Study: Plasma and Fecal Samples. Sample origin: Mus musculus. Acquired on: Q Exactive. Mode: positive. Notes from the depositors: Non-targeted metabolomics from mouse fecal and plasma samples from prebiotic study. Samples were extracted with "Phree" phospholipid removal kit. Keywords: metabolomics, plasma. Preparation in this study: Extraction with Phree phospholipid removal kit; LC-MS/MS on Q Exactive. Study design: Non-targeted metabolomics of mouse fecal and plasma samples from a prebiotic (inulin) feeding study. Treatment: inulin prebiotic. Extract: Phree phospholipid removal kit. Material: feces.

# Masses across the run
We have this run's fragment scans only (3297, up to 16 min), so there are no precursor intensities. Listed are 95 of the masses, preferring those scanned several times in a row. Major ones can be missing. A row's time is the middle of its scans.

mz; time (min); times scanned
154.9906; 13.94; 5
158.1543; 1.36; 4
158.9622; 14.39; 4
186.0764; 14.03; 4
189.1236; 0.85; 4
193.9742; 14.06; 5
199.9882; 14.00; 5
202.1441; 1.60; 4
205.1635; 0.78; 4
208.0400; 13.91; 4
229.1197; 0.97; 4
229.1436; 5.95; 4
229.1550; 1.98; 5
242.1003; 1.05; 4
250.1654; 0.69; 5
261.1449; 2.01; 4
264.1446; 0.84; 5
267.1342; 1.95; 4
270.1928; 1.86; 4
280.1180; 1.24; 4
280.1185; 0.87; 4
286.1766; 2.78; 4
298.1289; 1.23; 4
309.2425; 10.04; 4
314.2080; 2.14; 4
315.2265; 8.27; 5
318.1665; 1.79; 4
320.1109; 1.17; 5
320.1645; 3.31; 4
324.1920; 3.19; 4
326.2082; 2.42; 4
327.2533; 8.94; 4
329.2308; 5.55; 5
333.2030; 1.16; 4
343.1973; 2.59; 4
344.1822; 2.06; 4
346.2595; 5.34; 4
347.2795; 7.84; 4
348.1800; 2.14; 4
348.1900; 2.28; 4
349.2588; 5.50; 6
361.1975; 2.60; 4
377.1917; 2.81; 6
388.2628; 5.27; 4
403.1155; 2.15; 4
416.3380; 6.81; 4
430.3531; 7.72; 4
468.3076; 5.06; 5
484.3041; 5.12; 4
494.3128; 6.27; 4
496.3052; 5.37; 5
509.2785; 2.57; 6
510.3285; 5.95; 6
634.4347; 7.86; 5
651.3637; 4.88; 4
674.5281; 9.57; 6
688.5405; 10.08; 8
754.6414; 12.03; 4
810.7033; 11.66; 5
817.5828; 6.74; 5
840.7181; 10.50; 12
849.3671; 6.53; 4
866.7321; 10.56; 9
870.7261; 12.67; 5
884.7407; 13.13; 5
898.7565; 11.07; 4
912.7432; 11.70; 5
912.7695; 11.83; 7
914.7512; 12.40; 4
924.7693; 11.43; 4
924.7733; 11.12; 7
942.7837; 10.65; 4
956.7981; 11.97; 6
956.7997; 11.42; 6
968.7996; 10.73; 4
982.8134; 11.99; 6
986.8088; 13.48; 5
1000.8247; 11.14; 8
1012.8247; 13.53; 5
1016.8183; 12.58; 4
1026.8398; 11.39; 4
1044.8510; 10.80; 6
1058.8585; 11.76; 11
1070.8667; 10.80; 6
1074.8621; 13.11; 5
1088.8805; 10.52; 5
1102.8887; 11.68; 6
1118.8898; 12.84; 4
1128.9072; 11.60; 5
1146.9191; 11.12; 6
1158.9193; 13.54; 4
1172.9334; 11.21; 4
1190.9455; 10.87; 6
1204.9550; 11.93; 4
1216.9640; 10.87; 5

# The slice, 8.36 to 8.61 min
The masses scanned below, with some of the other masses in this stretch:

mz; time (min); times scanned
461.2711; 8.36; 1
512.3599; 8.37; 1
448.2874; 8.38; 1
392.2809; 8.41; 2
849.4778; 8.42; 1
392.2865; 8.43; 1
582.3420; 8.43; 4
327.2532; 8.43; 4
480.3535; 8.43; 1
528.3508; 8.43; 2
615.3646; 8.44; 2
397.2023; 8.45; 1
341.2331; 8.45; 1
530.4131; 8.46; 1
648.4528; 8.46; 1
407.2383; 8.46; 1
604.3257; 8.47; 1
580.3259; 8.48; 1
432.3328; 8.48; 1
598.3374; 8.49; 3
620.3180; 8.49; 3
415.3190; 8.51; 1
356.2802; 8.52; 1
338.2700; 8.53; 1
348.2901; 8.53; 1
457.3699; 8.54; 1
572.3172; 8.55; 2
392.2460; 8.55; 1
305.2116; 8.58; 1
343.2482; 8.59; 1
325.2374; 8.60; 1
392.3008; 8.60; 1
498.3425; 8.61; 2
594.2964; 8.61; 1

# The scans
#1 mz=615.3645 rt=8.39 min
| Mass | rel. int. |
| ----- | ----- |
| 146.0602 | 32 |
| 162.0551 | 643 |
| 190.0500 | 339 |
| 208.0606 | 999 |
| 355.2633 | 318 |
Best ion formula, uncertain: C34H51N2O8+. Confidence 0.65.
Annotated peaks:
  162.0551 = C9H8NO2+
  190.0500 = C10H8NO3+
  208.0606 = C10H10NO4+
  355.2633 = C24H35O2+

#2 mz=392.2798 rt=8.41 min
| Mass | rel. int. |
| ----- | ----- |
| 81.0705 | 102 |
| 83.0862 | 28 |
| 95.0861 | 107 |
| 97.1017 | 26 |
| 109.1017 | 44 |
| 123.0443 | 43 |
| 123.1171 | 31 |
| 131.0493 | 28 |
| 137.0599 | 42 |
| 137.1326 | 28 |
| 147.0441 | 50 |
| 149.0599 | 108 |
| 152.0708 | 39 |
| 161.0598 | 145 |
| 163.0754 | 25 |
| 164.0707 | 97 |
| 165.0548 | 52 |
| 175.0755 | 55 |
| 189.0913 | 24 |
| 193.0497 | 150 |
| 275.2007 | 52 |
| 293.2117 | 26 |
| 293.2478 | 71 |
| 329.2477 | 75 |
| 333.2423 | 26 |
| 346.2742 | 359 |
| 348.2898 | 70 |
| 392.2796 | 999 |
Ion C23H38NO4+, likely [M+H]+ of C23H37NO4; structure open. Confidence 0.73. Class: Carboxylic acids and derivatives.
Structure candidates for C23H37NO4 [M+H]+, most likely first:
  CCCCCCCCCC=CCCCNC(Cc1ccc(O)c(O)c1)C(=O)O (in silico), p=0.16
  other, p=0.84
Annotated peaks:
  81.0705 = C6H9+
  83.0862 = C6H11+
  95.0861 = C7H11+
  97.1017 = C7H13+
  109.1017 = C8H13+
  123.0443 = C7H7O2+
  123.1171 = C9H15+
  131.0493 = C9H7O+
  137.0599 = C8H9O2+
  137.1326 = C10H17+
  147.0441 = C9H7O2+
  149.0599 = C9H9O2+
  152.0708 = C8H10NO2+
  161.0598 = C10H9O2+
  163.0754 = C10H11O2+
  164.0707 = C9H10NO2+
  165.0548 = C9H9O3+
  175.0755 = C11H11O2+
  189.0913 = C12H13O2+
  193.0497 = C10H9O4+
  275.2007 = C18H27O2+
  293.2117 = C18H29O3+ (C5H9NO lost)
  293.2478 = C19H33O2+ (C4H5NO2 lost)
  329.2477 = C22H33O2+ (CH5NO2 lost)
  333.2423 = C21H33O3+ (C2H5NO lost)
  346.2742 = C22H36NO2+ (CH2O2 lost)
  348.2898 = C22H38NO2+ (CO2 lost)
  392.2796 = C23H38NO4+ (precursor)

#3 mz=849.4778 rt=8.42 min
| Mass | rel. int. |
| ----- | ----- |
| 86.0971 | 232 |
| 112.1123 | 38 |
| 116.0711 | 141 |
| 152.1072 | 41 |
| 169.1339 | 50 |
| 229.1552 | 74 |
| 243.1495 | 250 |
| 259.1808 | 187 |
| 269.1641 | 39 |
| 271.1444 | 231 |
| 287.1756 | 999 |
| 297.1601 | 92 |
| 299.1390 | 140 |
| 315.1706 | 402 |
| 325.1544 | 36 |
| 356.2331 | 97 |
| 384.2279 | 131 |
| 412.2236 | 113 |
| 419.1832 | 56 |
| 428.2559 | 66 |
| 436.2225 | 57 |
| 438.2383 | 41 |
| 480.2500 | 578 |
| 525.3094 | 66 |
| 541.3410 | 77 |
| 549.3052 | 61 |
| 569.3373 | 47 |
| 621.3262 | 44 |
Best ion formula, uncertain: C45H65N6O10+. Confidence 0.52.
Annotated peaks:
  86.0971 = C5H12N+
  116.0711 = C5H10NO2+
  152.1072 = C9H14NO+
  169.1339 = C9H17N2O+
  229.1552 = C11H21N2O3+
  243.1495 = C15H19N2O+
  259.1808 = C16H23N2O+
  271.1444 = C16H19N2O2+
  287.1756 = C17H23N2O2+
  297.1601 = C18H21N2O2+
  299.1390 = C17H19N2O3+
  315.1706 = C18H23N2O3+
  356.2331 = C21H30N3O2+
  384.2279 = C22H30N3O3+
  412.2236 = C23H30N3O4+
  428.2559 = C24H34N3O4+
  480.2500 = C27H34N3O5+

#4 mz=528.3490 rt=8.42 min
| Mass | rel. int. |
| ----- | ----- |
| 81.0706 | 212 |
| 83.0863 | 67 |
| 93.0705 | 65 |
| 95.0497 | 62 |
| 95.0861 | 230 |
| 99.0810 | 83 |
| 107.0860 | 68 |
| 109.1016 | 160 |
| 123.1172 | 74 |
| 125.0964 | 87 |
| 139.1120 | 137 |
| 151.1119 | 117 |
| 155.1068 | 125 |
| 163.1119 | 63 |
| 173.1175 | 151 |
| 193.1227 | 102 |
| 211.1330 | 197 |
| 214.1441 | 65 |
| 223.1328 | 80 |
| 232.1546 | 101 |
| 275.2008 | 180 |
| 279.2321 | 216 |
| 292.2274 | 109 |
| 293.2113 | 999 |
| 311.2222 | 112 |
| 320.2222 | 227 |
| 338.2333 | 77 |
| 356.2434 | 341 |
Small ions: 123.1172 C9H15+, 109.1016 C8H13+, 107.0860 C8H11+, 99.0810 C6H11O+, 95.0861 C7H11+, 95.0497 C6H7O+, 93.0705 C7H9+, 83.0863 C6H11+, 81.0706 C6H9+. No confident formula. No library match.

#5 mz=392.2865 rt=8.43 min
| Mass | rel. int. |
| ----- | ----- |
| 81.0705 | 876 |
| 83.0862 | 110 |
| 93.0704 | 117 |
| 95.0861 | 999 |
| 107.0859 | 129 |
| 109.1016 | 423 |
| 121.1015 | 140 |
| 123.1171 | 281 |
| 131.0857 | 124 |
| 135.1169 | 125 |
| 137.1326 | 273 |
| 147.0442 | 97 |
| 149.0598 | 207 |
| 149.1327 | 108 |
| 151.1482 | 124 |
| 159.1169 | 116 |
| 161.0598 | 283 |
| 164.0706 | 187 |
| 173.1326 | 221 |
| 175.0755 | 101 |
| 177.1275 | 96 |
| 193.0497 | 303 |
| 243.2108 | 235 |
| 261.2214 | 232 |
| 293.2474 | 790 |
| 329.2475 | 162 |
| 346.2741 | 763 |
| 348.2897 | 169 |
Small ions: 173.1326 C13H17+, 159.1169 C12H15+, 151.1482 C11H19+, 149.1327 C11H17+, 137.1326 C10H17+, 135.1169 C10H15+, 131.0857 C10H11+, 123.1171 C9H15+, 121.1015 C9H13+, 109.1016 C8H13+, 107.0859 C8H11+, 95.0861 C7H11+, 93.0704 C7H9+, 83.0862 C6H11+, 81.0705 C6H9+. No confident formula. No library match.

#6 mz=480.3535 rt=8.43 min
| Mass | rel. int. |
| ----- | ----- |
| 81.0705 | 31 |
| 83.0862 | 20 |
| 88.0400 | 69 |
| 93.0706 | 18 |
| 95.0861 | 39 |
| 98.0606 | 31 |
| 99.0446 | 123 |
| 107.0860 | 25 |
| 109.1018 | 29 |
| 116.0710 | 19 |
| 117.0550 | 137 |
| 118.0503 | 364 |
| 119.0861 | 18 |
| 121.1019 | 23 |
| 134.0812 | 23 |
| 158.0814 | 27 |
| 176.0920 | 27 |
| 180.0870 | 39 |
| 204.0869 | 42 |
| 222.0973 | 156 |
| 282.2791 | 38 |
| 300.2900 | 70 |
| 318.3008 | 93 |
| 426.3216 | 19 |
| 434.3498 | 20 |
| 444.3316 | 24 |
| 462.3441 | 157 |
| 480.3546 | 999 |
Best ion formula, uncertain: C24H50NO8+. Confidence 0.50.
Annotated peaks:
  81.0705 = C6H9+
  83.0862 = C6H11+
  88.0400 = C3H6NO2+
  93.0706 = C7H9+
  95.0861 = C7H11+
  98.0606 = C5H8NO+
  99.0446 = C5H7O2+
  107.0860 = C8H11+
  109.1018 = C8H13+
  116.0710 = C5H10NO2+
  117.0550 = C5H9O3+
  118.0503 = C4H8NO3+
  119.0861 = C9H11+
  121.1019 = C9H13+
  134.0812 = C5H12NO3+
  158.0814 = C7H12NO3+
  176.0920 = C7H14NO4+
  180.0870 = C6H14NO5+
  204.0869 = C8H14NO5+
  222.0973 = C8H16NO6+
  282.2791 = C18H36NO+
  300.2900 = C18H38NO2+
  318.3008 = C18H40NO3+
  426.3216 = C24H44NO5+ (3 H2O lost)
  434.3498 = C23H48NO6+ (CH2O2 lost)
  444.3316 = C24H46NO6+ (2 H2O lost)
  462.3441 = C24H48NO7+ (H2O lost)
  480.3546 = C24H50NO8+ (precursor)

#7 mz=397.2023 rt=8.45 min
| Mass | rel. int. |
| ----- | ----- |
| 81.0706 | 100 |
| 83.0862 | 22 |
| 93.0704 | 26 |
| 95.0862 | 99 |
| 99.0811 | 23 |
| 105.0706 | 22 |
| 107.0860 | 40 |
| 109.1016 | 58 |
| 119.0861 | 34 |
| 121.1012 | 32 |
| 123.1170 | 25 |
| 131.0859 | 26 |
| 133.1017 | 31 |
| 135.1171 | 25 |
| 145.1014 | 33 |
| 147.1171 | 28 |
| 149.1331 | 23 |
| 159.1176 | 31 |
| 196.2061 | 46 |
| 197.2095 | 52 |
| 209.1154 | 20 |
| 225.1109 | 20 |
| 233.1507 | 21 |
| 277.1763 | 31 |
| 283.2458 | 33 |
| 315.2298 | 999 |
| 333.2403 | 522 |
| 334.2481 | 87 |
Small ions: 109.1016 C8H13+, 95.0862 C7H11+, 81.0706 C6H9+. No confident formula. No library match.

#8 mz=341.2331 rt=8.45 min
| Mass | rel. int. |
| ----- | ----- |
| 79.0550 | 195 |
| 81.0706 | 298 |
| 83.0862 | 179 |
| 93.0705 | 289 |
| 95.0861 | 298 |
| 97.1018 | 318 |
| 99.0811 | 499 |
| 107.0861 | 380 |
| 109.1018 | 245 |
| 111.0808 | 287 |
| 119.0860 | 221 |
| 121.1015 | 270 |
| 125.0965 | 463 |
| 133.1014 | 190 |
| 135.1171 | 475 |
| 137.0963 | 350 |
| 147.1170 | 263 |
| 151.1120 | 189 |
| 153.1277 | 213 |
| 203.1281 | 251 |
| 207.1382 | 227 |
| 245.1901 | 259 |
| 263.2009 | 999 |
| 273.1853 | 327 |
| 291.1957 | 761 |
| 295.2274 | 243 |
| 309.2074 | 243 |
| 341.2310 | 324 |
Best ion formula, uncertain: C19H33O5+. Confidence 0.78.
Annotated peaks:
  79.0550 = C6H7+
  81.0706 = C6H9+
  83.0862 = C6H11+
  93.0705 = C7H9+
  95.0861 = C7H11+
  97.1018 = C7H13+
  99.0811 = C6H11O+
  107.0861 = C8H11+
  109.1018 = C8H13+
  111.0808 = C7H11O+
  119.0860 = C9H11+
  121.1015 = C9H13+
  125.0965 = C8H13O+
  133.1014 = C10H13+
  135.1171 = C10H15+
  137.0963 = C9H13O+
  147.1170 = C11H15+
  151.1120 = C10H15O+
  153.1277 = C10H17O+
  203.1281 = C10H19O4+
  207.1382 = C13H19O2+
  245.1901 = C17H25O+
  263.2009 = C17H27O2+ (C2H6O3 lost)
  273.1853 = C18H25O2+
  291.1957 = C18H27O3+
  295.2274 = C18H31O3+ (CH2O2 lost)
  309.2074 = C18H29O4+ (CH4O lost)
  341.2310 = C19H33O5+ (precursor)

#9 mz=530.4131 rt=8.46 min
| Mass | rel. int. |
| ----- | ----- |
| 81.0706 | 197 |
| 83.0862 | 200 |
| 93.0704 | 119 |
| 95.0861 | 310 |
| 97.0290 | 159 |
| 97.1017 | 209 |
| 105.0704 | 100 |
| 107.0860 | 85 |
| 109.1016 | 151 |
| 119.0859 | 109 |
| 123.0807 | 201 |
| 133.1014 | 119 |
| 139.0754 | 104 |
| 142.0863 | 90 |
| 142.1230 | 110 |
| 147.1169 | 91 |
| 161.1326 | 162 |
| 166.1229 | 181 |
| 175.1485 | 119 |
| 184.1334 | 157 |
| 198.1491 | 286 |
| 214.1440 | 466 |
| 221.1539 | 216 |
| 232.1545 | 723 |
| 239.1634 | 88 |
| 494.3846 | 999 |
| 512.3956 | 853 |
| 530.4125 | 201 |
Small ions: 161.1326 C12H17+, 147.1169 C11H15+, 133.1014 C10H13+, 119.0859 C9H11+, 109.1016 C8H13+, 107.0860 C8H11+, 105.0704 C8H9+, 97.1017 C7H13+, 97.0290 C5H5O2+, 95.0861 C7H11+, 93.0704 C7H9+, 83.0862 C6H11+, 81.0706 C6H9+. No confident formula. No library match.

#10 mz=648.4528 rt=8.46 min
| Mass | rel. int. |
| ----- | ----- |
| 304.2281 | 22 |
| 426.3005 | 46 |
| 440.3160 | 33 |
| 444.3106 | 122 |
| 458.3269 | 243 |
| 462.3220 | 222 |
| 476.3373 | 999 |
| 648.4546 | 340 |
Candidate ion formulas, none certain: C34H66NO8S+ 0.20. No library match.

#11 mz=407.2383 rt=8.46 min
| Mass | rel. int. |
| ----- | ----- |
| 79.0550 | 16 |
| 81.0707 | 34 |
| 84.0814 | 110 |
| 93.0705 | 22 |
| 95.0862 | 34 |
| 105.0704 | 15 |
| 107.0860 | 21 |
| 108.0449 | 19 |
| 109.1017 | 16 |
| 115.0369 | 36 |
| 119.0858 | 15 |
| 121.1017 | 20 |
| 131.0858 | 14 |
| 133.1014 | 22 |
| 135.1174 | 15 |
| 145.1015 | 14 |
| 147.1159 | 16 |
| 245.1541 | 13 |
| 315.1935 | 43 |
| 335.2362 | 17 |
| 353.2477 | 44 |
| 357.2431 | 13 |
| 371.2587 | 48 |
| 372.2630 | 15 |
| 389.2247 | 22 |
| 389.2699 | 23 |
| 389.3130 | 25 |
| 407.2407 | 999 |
Small ions: 145.1015 C11H13+, 135.1174 C10H15+, 133.1014 C10H13+, 131.0858 C10H11+, 121.1017 C9H13+, 119.0858 C9H11+, 109.1017 C8H13+, 108.0449 C6H6NO+, 107.0860 C8H11+, 105.0704 C8H9+, 95.0862 C7H11+, 93.0705 C7H9+, 84.0814 C5H10N+, 81.0707 C6H9+, 79.0550 C6H7+. Possible markers: 84.0814 (lysine or pipecolate immonium). No confident formula. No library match.

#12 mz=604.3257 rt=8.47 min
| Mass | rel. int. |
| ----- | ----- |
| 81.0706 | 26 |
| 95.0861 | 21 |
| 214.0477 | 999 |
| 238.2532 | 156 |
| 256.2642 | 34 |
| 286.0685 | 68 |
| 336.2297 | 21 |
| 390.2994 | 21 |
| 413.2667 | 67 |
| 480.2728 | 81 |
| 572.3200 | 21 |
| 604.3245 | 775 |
Ion C34H47NNaO7+, likely [M+Na]+ of C34H47NO7; structure open. Confidence 0.91. Class: Steroids and steroid derivatives. Another ion of the same compound would help confirm this.
Annotated peaks:
  214.0477 = C10H9NNaO3+
  238.2532 = C16H32N+
  286.0685 = C13H13NNaO5+
  413.2667 = C24H38NaO4+
  604.3245 = C34H47NNaO7+ (precursor)

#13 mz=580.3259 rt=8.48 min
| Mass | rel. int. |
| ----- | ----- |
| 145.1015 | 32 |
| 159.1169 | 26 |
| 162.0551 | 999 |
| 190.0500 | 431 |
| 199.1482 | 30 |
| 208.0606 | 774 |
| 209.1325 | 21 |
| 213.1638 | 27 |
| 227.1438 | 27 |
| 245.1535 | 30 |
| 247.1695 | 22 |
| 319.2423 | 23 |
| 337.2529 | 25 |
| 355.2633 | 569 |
Candidate ion formulas, none certain: C34H46NO7+ 0.42; C27H51NO10P+ 0.25. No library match.

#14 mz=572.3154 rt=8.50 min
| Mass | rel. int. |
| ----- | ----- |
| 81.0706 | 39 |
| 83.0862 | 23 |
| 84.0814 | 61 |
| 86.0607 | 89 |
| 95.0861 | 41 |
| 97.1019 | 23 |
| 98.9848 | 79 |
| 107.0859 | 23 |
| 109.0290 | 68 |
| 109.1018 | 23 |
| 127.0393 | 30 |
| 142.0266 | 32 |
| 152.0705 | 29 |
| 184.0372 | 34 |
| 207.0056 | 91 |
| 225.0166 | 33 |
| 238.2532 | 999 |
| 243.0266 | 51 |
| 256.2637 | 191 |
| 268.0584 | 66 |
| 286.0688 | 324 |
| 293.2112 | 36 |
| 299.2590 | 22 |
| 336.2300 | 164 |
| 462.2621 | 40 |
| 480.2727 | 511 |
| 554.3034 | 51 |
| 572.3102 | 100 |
Small ions: 109.0290 C6H5O2+, 86.0607 C4H8NO+, 84.0814 C5H10N+. No confident formula. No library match.

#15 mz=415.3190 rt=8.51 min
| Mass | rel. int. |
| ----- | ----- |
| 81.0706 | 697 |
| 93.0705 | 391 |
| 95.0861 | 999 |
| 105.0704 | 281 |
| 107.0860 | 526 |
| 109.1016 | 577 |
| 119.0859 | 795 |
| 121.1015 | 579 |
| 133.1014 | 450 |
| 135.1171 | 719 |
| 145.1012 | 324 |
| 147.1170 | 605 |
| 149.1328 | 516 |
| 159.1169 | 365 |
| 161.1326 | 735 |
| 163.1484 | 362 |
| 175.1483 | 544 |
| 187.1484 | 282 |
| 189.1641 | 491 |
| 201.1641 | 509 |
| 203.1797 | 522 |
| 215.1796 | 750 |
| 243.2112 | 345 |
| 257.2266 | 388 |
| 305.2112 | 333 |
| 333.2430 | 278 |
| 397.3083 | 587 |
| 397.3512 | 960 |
Mass differences fit H2O to 397.3083. Small ions: 163.1484 C12H19+, 161.1326 C12H17+, 159.1169 C12H15+, 149.1328 C11H17+, 147.1170 C11H15+, 145.1012 C11H13+, 135.1171 C10H15+, 133.1014 C10H13+, 121.1015 C9H13+, 119.0859 C9H11+, 109.1016 C8H13+, 107.0860 C8H11+, 105.0704 C8H9+, 95.0861 C7H11+, 93.0705 C7H9+, 81.0706 C6H9+. No confident formula. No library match.

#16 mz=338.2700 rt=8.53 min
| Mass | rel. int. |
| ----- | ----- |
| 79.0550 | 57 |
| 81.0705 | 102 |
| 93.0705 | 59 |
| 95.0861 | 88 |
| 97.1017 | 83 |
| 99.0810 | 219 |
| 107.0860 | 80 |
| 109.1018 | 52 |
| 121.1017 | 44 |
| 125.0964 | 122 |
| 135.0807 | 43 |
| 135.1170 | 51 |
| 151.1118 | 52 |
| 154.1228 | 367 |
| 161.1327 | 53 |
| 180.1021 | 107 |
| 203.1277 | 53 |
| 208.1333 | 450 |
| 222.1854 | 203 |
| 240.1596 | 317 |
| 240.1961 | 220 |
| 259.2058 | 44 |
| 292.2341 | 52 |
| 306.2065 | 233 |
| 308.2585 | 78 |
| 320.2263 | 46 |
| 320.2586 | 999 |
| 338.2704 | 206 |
The ion is C20H36NO3+. Confidence 1.00.
Annotated peaks:
  79.0550 = C6H7+
  81.0705 = C6H9+
  93.0705 = C7H9+
  95.0861 = C7H11+
  97.1017 = C7H13+
  99.0810 = C6H11O+
  107.0860 = C8H11+
  109.1018 = C8H13+
  121.1017 = C9H13+
  125.0964 = C8H13O+
  135.0807 = C9H11O+
  135.1170 = C10H15+
  151.1118 = C10H15O+
  154.1228 = C9H16NO+
  161.1327 = C12H17+
  180.1021 = C10H14NO2+
  208.1333 = C12H18NO2+
  222.1854 = C14H24NO+
  240.1596 = C13H22NO3+ (C7H14 lost)
  240.1961 = C14H26NO2+ (C6H10O lost)
  259.2058 = C18H27O+
  308.2585 = C19H34NO2+ (CH2O lost)
  320.2586 = C20H34NO2+ (H2O lost)
  338.2704 = C20H36NO3+ (precursor)

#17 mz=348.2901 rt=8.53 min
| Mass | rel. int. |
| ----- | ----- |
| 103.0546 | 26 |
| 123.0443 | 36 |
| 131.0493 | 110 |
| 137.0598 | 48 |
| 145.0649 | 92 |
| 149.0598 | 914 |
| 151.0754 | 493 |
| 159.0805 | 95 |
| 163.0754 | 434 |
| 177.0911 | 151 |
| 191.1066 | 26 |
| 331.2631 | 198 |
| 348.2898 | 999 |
The ion is C22H38NO2+. Confidence 1.00.
Annotated peaks:
  131.0493 = C9H7O+
  137.0598 = C8H9O2+
  145.0649 = C10H9O+
  149.0598 = C9H9O2+
  151.0754 = C9H11O2+
  159.0805 = C11H11O+
  163.0754 = C10H11O2+
  177.0911 = C11H13O2+
  331.2631 = C22H35O2+ (NH3 lost)
  348.2898 = C22H38NO2+ (precursor)

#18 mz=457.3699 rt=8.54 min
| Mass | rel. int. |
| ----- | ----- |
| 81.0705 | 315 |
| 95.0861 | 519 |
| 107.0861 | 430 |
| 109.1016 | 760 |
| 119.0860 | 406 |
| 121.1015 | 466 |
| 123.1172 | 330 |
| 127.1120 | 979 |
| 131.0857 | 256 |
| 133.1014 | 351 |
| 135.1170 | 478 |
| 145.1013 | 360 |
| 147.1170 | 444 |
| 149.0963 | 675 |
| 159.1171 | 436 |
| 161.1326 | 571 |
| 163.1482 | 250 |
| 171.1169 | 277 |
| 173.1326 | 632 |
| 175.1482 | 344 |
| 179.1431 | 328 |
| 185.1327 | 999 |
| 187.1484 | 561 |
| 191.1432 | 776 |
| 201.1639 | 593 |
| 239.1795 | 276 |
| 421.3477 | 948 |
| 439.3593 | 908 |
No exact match. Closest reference: cholestan-6-oxo-3,5-diol (LMST01010126), CC(C)CCCC(C)C1CCC2C3CC(=O)C4(O)CC(O)CCC4(C)C3CCC12C ([M+H-H2O]+ 401.3414), shifted by +56.0262 (+C3H4O). Ion formula C30H49O3+. The formula is firmer than the structure.
Annotated peaks:
  81.0705 = C6H9+
  95.0861 = C7H11+
  107.0861 = C8H11+
  109.1016 = C8H13+
  119.0860 = C9H11+
  121.1015 = C9H13+
  123.1172 = C9H15+
  127.1120 = C8H15O+
  131.0857 = C10H11+
  133.1014 = C10H13+
  135.1170 = C10H15+
  145.1013 = C11H13+
  147.1170 = C11H15+
  149.0963 = C10H13O+
  159.1171 = C12H15+
  161.1326 = C12H17+
  163.1482 = C12H19+
  171.1169 = C13H15+
  173.1326 = C13H17+
  179.1431 = C12H19O+
  185.1327 = C14H17+
  187.1484 = C14H19+
  191.1432 = C13H19O+
  421.3477 = C30H45O+ (2 H2O lost)
  439.3593 = C30H47O2+ (H2O lost)

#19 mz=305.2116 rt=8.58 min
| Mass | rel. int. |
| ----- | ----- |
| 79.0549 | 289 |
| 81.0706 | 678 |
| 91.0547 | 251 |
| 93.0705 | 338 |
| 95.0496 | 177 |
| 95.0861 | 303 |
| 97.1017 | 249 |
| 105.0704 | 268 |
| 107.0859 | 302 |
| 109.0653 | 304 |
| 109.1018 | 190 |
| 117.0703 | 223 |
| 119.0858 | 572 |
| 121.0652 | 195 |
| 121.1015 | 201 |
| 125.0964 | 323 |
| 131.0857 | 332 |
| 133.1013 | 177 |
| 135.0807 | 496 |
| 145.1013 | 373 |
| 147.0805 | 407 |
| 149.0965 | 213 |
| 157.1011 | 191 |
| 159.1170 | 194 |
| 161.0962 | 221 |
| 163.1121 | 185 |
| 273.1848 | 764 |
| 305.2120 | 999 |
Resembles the [M+H-H2O]+ spectrum of FA 18:3;O2 (m/z 293.2111); the precursor differs by +C. That gives C19H29O3+. The link is tentative.
Annotated peaks:
  79.0549 = C6H7+
  81.0706 = C6H9+
  91.0547 = C7H7+
  93.0705 = C7H9+
  95.0496 = C6H7O+
  95.0861 = C7H11+
  97.1017 = C7H13+
  105.0704 = C8H9+
  107.0859 = C8H11+
  109.0653 = C7H9O+
  109.1018 = C8H13+
  117.0703 = C9H9+
  119.0858 = C9H11+
  121.0652 = C8H9O+
  121.1015 = C9H13+
  125.0964 = C8H13O+
  131.0857 = C10H11+
  133.1013 = C10H13+
  135.0807 = C9H11O+
  145.1013 = C11H13+
  147.0805 = C10H11O+
  149.0965 = C10H13O+
  157.1011 = C12H13+
  159.1170 = C12H15+
  161.0962 = C11H13O+
  163.1121 = C11H15O+
  305.2120 = C19H29O3+ (precursor)

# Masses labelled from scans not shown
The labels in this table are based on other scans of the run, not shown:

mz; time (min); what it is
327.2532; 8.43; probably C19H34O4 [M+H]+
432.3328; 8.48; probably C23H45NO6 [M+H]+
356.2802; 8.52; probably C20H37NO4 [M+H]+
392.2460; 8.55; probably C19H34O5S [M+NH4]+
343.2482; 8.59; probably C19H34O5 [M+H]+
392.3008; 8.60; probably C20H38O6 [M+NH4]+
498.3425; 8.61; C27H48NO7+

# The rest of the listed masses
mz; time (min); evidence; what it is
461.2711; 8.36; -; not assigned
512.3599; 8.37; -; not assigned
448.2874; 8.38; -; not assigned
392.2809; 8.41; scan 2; probably C23H37NO4 [M+H]+
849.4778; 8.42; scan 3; tentatively C45H65N6O10+
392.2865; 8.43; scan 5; not assigned
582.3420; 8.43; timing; probably [M+H]+ of the molecule that gives 604.3257 (C34H47NO7)
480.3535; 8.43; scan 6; tentatively C24H50NO8+
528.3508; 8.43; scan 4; not assigned
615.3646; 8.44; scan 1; tentatively C34H51N2O8+
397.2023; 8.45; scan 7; not assigned
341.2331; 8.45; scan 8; tentatively C19H33O5+
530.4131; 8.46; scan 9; not assigned
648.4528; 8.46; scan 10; not assigned
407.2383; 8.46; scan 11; not assigned
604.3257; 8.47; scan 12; probably C34H47NO7 [M+Na]+
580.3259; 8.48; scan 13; not assigned
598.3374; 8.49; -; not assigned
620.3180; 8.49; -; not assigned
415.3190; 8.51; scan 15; not assigned
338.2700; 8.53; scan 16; C20H36NO3+
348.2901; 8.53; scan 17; C22H38NO2+
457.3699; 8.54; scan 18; C30H49O3+
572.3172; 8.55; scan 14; not assigned
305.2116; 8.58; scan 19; C19H29O3+
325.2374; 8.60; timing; probably [M+H-H2O]+ of the molecule that gives 343.2482 (C19H34O5)
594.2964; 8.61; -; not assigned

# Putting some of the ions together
- At 8.47 min, 2 masses probably come from one molecule, C34H47NO7: 604.3257 [M+Na]+ and 582.3420 [M+H]+.
- At 8.59 min, 2 masses probably come from one molecule, C19H34O5: 343.2482 [M+H]+ and 325.2374 [M+H-H2O]+.